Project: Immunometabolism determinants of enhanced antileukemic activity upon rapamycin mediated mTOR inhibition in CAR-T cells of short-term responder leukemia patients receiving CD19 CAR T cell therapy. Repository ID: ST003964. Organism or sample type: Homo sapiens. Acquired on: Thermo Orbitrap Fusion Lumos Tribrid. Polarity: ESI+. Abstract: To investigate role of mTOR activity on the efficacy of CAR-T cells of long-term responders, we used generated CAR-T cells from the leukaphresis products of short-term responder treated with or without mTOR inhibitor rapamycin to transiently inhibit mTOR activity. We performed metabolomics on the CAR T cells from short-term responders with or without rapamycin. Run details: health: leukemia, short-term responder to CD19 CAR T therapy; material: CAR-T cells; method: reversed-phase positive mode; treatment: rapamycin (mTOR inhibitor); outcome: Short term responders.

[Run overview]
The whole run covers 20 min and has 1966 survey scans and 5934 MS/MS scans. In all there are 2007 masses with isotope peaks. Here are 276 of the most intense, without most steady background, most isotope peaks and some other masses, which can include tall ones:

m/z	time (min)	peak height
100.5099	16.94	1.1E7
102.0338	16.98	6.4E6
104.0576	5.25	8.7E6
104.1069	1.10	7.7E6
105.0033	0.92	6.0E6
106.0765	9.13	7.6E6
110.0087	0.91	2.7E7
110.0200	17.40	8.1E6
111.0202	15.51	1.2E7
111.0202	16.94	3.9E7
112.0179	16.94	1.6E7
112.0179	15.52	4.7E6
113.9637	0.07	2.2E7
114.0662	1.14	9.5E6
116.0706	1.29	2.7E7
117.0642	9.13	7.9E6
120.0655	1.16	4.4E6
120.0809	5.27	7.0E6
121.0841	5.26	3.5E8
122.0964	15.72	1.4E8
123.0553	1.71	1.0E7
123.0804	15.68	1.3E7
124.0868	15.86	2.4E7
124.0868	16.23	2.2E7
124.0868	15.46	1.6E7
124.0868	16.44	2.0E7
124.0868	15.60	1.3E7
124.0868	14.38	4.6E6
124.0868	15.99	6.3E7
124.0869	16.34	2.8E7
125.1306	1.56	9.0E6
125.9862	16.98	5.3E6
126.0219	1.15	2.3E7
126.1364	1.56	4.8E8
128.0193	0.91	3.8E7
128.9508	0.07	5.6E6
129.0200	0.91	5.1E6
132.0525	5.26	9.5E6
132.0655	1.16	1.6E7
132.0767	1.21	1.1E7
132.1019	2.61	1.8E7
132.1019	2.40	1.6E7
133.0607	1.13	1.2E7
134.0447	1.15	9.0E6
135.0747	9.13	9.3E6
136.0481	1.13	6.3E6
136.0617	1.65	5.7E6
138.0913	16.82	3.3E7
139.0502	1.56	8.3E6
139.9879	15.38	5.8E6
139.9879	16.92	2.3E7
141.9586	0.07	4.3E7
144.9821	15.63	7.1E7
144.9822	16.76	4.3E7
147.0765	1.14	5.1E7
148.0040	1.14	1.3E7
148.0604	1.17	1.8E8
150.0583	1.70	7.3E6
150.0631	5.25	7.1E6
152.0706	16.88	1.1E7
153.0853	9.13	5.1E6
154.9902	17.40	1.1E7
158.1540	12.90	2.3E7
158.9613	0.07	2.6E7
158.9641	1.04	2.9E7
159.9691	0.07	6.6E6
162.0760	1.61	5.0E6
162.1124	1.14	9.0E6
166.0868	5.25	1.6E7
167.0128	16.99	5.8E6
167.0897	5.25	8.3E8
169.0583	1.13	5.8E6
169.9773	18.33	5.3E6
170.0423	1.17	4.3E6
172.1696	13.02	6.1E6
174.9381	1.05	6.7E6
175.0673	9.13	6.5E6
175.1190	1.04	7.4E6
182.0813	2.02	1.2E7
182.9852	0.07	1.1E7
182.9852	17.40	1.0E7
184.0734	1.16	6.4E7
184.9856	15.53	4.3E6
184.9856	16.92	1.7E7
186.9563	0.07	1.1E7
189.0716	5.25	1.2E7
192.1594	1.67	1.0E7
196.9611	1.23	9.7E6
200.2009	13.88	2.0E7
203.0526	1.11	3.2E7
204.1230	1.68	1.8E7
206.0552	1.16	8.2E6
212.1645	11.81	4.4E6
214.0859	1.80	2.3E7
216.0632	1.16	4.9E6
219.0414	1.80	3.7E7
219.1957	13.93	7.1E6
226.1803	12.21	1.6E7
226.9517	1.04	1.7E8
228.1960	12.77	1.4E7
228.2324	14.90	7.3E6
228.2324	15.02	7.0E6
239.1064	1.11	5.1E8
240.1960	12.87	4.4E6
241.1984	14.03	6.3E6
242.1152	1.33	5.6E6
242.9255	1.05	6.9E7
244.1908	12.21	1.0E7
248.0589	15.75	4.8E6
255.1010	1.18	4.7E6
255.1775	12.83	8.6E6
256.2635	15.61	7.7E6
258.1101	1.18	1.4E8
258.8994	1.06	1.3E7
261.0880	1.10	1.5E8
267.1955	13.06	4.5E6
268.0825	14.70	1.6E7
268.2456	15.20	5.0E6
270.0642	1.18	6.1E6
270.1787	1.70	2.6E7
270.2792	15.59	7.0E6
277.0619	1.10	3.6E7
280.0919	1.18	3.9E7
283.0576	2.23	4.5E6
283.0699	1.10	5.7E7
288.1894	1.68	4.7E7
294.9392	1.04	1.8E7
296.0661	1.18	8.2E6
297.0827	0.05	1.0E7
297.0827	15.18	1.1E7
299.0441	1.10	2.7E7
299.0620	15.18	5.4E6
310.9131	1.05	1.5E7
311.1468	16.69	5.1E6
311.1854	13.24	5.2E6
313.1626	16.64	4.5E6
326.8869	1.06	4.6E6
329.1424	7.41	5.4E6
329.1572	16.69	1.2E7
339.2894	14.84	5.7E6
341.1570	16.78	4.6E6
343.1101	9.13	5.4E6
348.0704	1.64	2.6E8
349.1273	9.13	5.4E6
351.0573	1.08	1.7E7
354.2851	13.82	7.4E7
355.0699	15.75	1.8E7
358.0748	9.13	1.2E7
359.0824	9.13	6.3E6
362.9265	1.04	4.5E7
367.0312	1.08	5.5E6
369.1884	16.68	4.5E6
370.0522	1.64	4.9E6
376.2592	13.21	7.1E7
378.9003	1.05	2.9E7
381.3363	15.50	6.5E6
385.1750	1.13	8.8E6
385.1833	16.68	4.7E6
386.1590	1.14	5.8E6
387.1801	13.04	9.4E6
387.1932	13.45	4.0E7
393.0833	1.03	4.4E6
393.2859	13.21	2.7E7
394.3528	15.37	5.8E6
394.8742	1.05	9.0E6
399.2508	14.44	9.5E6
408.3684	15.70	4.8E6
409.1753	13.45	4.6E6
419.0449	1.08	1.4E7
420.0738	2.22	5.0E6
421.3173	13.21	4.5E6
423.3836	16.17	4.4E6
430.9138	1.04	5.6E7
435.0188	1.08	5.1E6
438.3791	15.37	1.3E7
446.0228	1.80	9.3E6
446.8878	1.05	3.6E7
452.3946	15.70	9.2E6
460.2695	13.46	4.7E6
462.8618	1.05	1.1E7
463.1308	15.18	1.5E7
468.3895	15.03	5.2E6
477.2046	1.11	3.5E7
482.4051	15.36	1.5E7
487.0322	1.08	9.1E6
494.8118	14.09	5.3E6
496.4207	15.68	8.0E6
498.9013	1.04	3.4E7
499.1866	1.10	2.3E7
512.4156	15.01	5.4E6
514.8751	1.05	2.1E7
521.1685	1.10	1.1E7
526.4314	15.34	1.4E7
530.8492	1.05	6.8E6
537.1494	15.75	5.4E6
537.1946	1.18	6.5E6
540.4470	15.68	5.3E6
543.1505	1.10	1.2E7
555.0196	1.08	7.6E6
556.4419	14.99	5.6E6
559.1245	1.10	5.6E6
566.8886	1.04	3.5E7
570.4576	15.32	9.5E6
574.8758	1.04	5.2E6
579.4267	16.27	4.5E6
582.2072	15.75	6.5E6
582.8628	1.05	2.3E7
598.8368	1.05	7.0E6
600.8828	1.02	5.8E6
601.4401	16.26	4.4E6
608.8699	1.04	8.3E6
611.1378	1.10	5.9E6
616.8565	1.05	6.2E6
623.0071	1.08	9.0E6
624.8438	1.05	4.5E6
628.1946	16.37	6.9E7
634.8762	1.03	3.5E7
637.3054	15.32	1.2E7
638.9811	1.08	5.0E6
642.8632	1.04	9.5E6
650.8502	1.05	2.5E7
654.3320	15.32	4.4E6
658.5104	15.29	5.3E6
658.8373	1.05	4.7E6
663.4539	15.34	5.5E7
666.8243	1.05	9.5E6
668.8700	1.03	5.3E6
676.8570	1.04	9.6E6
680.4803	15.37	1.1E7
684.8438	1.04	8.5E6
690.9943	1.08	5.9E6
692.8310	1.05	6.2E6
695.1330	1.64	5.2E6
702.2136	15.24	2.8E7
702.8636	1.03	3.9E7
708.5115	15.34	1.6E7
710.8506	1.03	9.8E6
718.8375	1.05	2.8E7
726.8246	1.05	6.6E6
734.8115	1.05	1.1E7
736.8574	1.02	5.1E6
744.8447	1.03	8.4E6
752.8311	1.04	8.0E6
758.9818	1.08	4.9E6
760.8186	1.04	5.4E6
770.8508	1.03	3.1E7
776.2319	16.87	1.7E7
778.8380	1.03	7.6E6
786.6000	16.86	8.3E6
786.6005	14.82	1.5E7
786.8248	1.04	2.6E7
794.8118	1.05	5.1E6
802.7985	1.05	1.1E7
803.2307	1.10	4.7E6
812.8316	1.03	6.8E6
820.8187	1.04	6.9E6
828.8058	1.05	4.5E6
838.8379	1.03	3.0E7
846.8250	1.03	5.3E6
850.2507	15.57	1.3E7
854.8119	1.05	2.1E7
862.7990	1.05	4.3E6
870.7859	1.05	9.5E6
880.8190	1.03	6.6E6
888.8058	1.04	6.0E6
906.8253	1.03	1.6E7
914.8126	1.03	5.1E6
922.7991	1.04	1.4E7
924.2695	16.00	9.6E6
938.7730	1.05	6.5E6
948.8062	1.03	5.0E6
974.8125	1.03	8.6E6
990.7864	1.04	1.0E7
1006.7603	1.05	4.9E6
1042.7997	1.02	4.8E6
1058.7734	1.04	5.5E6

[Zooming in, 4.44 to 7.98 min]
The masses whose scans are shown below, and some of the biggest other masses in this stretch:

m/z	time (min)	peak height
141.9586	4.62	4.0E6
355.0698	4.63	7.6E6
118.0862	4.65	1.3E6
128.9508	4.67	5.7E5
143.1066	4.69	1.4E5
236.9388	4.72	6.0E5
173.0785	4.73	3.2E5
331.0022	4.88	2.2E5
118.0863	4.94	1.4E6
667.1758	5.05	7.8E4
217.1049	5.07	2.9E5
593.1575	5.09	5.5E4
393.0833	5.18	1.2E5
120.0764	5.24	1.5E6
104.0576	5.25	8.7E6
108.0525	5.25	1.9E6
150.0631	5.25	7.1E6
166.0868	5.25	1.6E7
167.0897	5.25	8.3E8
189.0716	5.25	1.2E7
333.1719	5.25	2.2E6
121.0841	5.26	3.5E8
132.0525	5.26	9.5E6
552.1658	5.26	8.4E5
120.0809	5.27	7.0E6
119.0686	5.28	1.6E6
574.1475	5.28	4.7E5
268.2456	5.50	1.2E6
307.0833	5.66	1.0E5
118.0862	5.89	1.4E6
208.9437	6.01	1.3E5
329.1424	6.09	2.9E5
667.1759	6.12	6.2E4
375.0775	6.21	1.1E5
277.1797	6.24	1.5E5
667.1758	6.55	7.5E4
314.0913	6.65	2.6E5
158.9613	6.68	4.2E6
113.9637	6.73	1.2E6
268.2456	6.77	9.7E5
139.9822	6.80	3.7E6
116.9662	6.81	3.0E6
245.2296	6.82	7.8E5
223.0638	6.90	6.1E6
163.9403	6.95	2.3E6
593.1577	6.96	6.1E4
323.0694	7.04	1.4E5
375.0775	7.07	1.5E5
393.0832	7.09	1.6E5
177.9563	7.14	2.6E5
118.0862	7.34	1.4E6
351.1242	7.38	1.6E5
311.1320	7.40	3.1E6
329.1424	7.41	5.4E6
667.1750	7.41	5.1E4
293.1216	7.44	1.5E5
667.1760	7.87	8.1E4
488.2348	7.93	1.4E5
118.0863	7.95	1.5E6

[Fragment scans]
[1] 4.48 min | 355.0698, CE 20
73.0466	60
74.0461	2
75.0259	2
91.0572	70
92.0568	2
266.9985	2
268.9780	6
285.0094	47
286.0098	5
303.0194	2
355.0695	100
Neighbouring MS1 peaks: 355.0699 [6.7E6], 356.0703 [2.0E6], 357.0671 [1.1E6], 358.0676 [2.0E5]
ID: Reads as siloxane background ion. Confidence 0.95.

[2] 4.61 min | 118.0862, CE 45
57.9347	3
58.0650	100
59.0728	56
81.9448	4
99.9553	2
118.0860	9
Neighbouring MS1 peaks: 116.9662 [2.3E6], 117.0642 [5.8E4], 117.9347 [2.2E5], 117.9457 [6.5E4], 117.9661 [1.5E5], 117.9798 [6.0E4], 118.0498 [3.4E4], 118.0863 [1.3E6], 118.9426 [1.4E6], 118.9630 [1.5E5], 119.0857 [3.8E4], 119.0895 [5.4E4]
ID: Ion formula C5H12NO2+; adduct and structure open. Confidence 1.00. Likely class: Carboxylic acids and derivatives.
Annotated peaks: 58.0650 C3H8N+ loss of C2H4O2 | 118.0860 C5H12NO2+ precursor

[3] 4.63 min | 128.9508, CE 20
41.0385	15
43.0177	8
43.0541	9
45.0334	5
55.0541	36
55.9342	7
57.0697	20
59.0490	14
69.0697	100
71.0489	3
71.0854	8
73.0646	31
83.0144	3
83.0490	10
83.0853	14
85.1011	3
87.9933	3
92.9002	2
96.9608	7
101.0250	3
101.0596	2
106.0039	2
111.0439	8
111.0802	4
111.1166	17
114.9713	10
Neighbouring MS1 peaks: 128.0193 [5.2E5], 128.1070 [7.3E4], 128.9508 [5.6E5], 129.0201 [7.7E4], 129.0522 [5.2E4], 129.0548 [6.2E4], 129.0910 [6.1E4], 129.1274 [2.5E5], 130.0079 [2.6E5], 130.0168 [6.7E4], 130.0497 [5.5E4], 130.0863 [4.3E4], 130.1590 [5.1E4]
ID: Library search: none. No confident formula. The spectrum may be mixed.

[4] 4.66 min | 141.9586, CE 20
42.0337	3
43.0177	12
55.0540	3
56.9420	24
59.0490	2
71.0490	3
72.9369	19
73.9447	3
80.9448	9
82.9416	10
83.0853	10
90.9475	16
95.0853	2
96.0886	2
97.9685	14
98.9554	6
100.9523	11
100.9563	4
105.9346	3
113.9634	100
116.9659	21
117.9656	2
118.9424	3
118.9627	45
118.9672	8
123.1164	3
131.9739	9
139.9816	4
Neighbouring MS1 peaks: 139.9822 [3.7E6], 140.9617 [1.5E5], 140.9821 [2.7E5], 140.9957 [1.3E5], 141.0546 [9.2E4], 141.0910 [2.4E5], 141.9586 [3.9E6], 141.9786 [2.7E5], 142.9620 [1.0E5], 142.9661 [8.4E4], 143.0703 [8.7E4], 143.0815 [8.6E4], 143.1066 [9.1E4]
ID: Reads as inorganic or metal-containing ion. Confidence 0.80.

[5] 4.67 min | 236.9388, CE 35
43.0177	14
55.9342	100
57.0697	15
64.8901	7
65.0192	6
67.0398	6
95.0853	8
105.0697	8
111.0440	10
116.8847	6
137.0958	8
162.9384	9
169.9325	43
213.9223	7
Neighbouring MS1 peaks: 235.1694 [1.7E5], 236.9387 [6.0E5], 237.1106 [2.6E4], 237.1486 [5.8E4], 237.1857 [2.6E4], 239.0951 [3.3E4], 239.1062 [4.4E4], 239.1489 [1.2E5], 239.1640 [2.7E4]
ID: Reads as inorganic or metal-containing ion. Confidence 0.80.

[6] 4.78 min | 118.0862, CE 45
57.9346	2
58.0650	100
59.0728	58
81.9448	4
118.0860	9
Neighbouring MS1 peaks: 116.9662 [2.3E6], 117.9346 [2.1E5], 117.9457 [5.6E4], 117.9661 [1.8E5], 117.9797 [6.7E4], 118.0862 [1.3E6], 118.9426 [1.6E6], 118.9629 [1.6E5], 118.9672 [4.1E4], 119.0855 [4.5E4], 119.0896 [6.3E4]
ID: Ion formula C5H12NO2+; adduct and structure open. Confidence 1.00. Likely class: Carboxylic acids and derivatives.
Annotated peaks: 58.0650 C3H8N+ loss of C2H4O2 | 118.0860 C5H12NO2+ precursor

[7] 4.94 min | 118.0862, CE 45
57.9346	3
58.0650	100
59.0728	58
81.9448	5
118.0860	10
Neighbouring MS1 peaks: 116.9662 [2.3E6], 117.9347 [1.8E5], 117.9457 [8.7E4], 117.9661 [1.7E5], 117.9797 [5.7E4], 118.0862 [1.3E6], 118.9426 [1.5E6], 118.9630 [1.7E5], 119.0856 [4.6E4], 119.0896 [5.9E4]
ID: Ion formula C5H12NO2+; adduct and structure open. Confidence 1.00. Likely class: Carboxylic acids and derivatives.
Annotated peaks: 58.0650 C3H8N+ loss of C2H4O2 | 118.0860 C5H12NO2+ precursor

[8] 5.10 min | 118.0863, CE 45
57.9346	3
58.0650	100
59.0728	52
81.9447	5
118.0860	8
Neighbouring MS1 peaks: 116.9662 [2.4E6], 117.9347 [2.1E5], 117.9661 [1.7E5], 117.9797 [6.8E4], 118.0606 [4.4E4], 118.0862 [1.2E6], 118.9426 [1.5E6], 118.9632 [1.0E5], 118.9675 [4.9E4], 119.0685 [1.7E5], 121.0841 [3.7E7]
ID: Ion formula C5H12NO2+; adduct and structure open. Confidence 1.00. Likely class: Carboxylic acids and derivatives.
Annotated peaks: 58.0650 C3H8N+ loss of C2H4O2 | 118.0860 C5H12NO2+ precursor

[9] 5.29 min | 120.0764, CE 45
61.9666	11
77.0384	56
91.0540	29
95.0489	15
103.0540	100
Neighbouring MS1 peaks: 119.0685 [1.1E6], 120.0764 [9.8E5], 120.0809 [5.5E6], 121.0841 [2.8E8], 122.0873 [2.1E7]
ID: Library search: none. No confident formula. The spectrum may be mixed.

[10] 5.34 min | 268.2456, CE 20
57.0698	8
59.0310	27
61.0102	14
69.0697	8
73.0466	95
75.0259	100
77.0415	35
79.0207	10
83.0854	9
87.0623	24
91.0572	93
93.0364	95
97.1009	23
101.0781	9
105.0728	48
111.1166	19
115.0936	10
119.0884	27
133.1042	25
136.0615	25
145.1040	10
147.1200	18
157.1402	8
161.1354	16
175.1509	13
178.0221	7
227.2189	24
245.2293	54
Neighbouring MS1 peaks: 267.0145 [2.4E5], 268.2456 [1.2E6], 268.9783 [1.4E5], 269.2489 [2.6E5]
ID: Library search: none. No confident formula. Small ions: 57.0698 C4H9+.

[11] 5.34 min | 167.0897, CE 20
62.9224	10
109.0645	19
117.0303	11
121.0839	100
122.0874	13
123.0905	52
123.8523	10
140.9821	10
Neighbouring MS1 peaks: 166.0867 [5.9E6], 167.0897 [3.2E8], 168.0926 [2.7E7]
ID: Ion formula C9H12NO2+; adduct and structure open. What was isolated is the M+1 isotope of that ion.

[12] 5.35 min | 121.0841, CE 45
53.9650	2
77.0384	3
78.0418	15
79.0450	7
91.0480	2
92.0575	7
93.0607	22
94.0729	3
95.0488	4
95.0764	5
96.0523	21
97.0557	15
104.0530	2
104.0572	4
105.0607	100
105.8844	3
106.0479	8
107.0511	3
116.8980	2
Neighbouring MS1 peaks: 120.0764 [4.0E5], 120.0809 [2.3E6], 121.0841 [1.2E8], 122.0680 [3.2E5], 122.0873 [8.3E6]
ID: Ion formula C8H10N+; adduct and structure open. What was isolated is the M+1 isotope of that ion.

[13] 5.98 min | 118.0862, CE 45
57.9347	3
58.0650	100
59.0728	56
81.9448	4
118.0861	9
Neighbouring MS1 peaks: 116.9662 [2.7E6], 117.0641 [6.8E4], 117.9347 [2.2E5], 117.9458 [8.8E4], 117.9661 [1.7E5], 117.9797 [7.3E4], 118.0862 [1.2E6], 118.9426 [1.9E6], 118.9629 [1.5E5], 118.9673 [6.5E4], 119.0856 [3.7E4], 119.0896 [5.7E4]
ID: Ion formula C5H12NO2+; adduct and structure open. Confidence 1.00. Likely class: Carboxylic acids and derivatives.
Annotated peaks: 58.0650 C3H8N+ loss of C2H4O2 | 118.0861 C5H12NO2+ precursor

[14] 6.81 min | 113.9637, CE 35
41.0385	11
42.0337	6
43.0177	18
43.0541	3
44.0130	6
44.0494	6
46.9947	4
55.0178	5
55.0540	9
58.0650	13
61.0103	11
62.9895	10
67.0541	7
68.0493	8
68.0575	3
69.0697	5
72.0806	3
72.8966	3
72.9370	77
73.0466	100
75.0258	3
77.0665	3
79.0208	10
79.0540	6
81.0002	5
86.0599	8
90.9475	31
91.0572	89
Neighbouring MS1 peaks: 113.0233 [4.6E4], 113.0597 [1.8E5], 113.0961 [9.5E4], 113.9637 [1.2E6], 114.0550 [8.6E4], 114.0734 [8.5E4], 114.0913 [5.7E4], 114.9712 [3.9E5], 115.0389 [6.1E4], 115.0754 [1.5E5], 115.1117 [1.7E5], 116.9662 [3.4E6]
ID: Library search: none. No confident formula.

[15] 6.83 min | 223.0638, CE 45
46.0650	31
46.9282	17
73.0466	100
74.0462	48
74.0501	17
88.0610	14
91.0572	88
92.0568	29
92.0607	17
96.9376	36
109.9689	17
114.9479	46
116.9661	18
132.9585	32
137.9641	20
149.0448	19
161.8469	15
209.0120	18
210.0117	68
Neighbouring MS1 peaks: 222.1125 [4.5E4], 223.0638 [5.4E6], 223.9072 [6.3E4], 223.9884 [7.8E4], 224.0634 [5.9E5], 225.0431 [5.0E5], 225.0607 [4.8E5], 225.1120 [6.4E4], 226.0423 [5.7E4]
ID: Reads as metal adduct ion. A better scan would help confirm this. Confidence 0.90.

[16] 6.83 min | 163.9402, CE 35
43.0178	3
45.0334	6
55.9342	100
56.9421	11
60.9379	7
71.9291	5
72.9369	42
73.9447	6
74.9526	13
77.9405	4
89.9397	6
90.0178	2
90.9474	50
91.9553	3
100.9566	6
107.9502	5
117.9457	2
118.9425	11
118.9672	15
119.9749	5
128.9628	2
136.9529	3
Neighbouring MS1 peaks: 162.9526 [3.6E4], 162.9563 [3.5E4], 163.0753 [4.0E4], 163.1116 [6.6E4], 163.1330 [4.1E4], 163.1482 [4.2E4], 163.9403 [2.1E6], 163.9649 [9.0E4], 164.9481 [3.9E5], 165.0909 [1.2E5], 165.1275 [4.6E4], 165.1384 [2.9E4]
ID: Reads as inorganic or metal-containing ion. Confidence 0.80.

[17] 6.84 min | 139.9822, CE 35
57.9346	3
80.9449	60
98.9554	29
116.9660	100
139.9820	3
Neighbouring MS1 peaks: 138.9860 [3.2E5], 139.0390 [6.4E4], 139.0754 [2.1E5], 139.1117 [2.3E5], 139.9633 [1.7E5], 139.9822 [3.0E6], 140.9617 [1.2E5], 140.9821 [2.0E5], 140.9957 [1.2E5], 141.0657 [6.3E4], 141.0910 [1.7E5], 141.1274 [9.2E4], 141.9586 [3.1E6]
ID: Reads as inorganic or metal-containing ion. Confidence 0.80.

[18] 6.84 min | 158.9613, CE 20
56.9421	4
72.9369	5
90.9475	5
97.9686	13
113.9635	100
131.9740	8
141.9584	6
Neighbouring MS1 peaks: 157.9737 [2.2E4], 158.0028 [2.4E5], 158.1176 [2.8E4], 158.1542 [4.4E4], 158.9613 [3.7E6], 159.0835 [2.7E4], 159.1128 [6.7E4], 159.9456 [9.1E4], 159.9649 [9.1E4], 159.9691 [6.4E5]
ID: Reads as salt cluster ion. Confidence 0.80.

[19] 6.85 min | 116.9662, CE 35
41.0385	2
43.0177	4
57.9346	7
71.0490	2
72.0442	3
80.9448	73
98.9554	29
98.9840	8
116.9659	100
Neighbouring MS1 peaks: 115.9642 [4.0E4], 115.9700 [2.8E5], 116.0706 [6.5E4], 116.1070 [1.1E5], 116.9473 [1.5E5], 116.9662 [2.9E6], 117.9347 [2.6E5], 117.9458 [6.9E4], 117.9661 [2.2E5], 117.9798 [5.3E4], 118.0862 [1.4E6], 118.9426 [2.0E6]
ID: Reads as inorganic or metal-containing ion. Confidence 0.80.

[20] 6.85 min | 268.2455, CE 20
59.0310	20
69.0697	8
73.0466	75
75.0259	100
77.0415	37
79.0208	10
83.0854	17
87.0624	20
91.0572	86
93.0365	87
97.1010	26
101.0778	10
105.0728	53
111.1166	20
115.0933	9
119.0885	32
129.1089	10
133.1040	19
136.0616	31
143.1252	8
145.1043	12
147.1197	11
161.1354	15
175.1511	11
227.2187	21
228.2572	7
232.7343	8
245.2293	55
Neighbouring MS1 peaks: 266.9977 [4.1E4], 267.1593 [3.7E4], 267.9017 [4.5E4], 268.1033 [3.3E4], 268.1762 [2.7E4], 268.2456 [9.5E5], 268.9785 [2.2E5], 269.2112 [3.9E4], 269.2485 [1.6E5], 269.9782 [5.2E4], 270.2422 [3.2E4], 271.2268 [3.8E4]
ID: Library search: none. No confident formula.

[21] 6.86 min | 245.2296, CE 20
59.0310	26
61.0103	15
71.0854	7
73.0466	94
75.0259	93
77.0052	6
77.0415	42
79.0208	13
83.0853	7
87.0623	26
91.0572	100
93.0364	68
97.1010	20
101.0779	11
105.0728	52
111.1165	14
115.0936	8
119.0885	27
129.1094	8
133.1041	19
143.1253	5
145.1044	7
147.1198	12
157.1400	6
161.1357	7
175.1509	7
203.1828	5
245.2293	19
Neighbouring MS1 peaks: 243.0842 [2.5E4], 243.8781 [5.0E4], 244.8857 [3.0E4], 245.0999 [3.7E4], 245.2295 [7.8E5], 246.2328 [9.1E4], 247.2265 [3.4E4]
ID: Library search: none. No confident formula. Small ions: 71.0854 C5H11+.

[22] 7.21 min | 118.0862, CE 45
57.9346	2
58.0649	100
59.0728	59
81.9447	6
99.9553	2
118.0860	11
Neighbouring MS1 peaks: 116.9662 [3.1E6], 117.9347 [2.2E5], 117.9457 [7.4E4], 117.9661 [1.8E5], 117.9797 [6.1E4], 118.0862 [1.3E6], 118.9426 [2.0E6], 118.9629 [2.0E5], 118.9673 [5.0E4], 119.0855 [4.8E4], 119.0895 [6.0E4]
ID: Ion formula C5H12NO2+; adduct and structure open. Confidence 1.00. Likely class: Carboxylic acids and derivatives.
Annotated peaks: 58.0649 C3H8N+ loss of C2H4O2 | 118.0860 C5H12NO2+ precursor

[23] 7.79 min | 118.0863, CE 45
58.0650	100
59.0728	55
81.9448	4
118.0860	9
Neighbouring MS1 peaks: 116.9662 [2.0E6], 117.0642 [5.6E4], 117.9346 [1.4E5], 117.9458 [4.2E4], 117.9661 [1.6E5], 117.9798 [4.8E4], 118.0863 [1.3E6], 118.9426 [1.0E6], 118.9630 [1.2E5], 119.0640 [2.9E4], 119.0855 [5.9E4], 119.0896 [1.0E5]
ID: Ion formula C5H12NO2+; adduct and structure open. Confidence 1.00. Likely class: Carboxylic acids and derivatives.
Annotated peaks: 58.0650 C3H8N+ loss of C2H4O2 | 118.0860 C5H12NO2+ precursor

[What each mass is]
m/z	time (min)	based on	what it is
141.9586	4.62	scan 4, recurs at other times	probably an inorganic or metal-containing ion (perhaps background, or a peak's tail)
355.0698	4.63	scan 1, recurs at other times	probably a siloxane background ion (perhaps background, or a peak's tail)
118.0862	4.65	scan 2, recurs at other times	C5H12NO2+ (perhaps background, or a peak's tail)
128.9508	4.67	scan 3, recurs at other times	unassigned (perhaps background, or a peak's tail)
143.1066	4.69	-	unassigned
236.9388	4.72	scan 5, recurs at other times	probably an inorganic or metal-containing ion (perhaps background, or a peak's tail)
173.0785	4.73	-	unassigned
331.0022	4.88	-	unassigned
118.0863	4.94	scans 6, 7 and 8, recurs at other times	C5H12NO2+ (perhaps background, or a peak's tail)
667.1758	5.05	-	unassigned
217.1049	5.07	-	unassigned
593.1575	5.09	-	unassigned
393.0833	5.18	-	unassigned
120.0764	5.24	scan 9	unassigned
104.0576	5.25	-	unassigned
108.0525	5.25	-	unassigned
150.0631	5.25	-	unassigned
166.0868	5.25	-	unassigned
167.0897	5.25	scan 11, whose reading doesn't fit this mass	unassigned
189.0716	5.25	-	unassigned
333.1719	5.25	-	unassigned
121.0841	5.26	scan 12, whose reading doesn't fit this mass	unassigned
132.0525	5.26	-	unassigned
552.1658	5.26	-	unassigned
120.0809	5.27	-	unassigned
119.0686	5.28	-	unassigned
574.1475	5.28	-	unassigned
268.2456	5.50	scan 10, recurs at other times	unassigned (perhaps background, or a peak's tail)
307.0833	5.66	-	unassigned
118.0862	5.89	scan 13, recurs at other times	C5H12NO2+ (perhaps background, or a peak's tail)
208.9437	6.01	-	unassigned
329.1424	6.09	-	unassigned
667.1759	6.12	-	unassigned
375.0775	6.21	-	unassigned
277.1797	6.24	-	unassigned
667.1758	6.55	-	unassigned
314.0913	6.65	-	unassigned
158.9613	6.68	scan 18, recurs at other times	probably a salt cluster ion (perhaps background, or a peak's tail)
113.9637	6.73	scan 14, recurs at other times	unassigned (perhaps background, or a peak's tail)
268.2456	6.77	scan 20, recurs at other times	unassigned (perhaps background, or a peak's tail)
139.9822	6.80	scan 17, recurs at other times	probably an inorganic or metal-containing ion (perhaps background, or a peak's tail)
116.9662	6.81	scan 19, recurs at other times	probably an inorganic or metal-containing ion (perhaps background, or a peak's tail)
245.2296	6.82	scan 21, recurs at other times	unassigned (perhaps background, or a peak's tail)
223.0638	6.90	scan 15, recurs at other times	probably a metal adduct ion (perhaps background, or a peak's tail)
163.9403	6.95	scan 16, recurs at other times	probably an inorganic or metal-containing ion (perhaps background, or a peak's tail)
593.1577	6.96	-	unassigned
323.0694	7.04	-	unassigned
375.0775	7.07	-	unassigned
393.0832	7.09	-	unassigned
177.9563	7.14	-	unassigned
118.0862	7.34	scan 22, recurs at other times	C5H12NO2+ (perhaps background, or a peak's tail)
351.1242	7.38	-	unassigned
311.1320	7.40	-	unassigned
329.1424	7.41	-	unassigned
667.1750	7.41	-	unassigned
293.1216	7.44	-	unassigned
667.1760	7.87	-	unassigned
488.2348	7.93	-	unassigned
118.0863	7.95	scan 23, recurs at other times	C5H12NO2+ (perhaps background, or a peak's tail)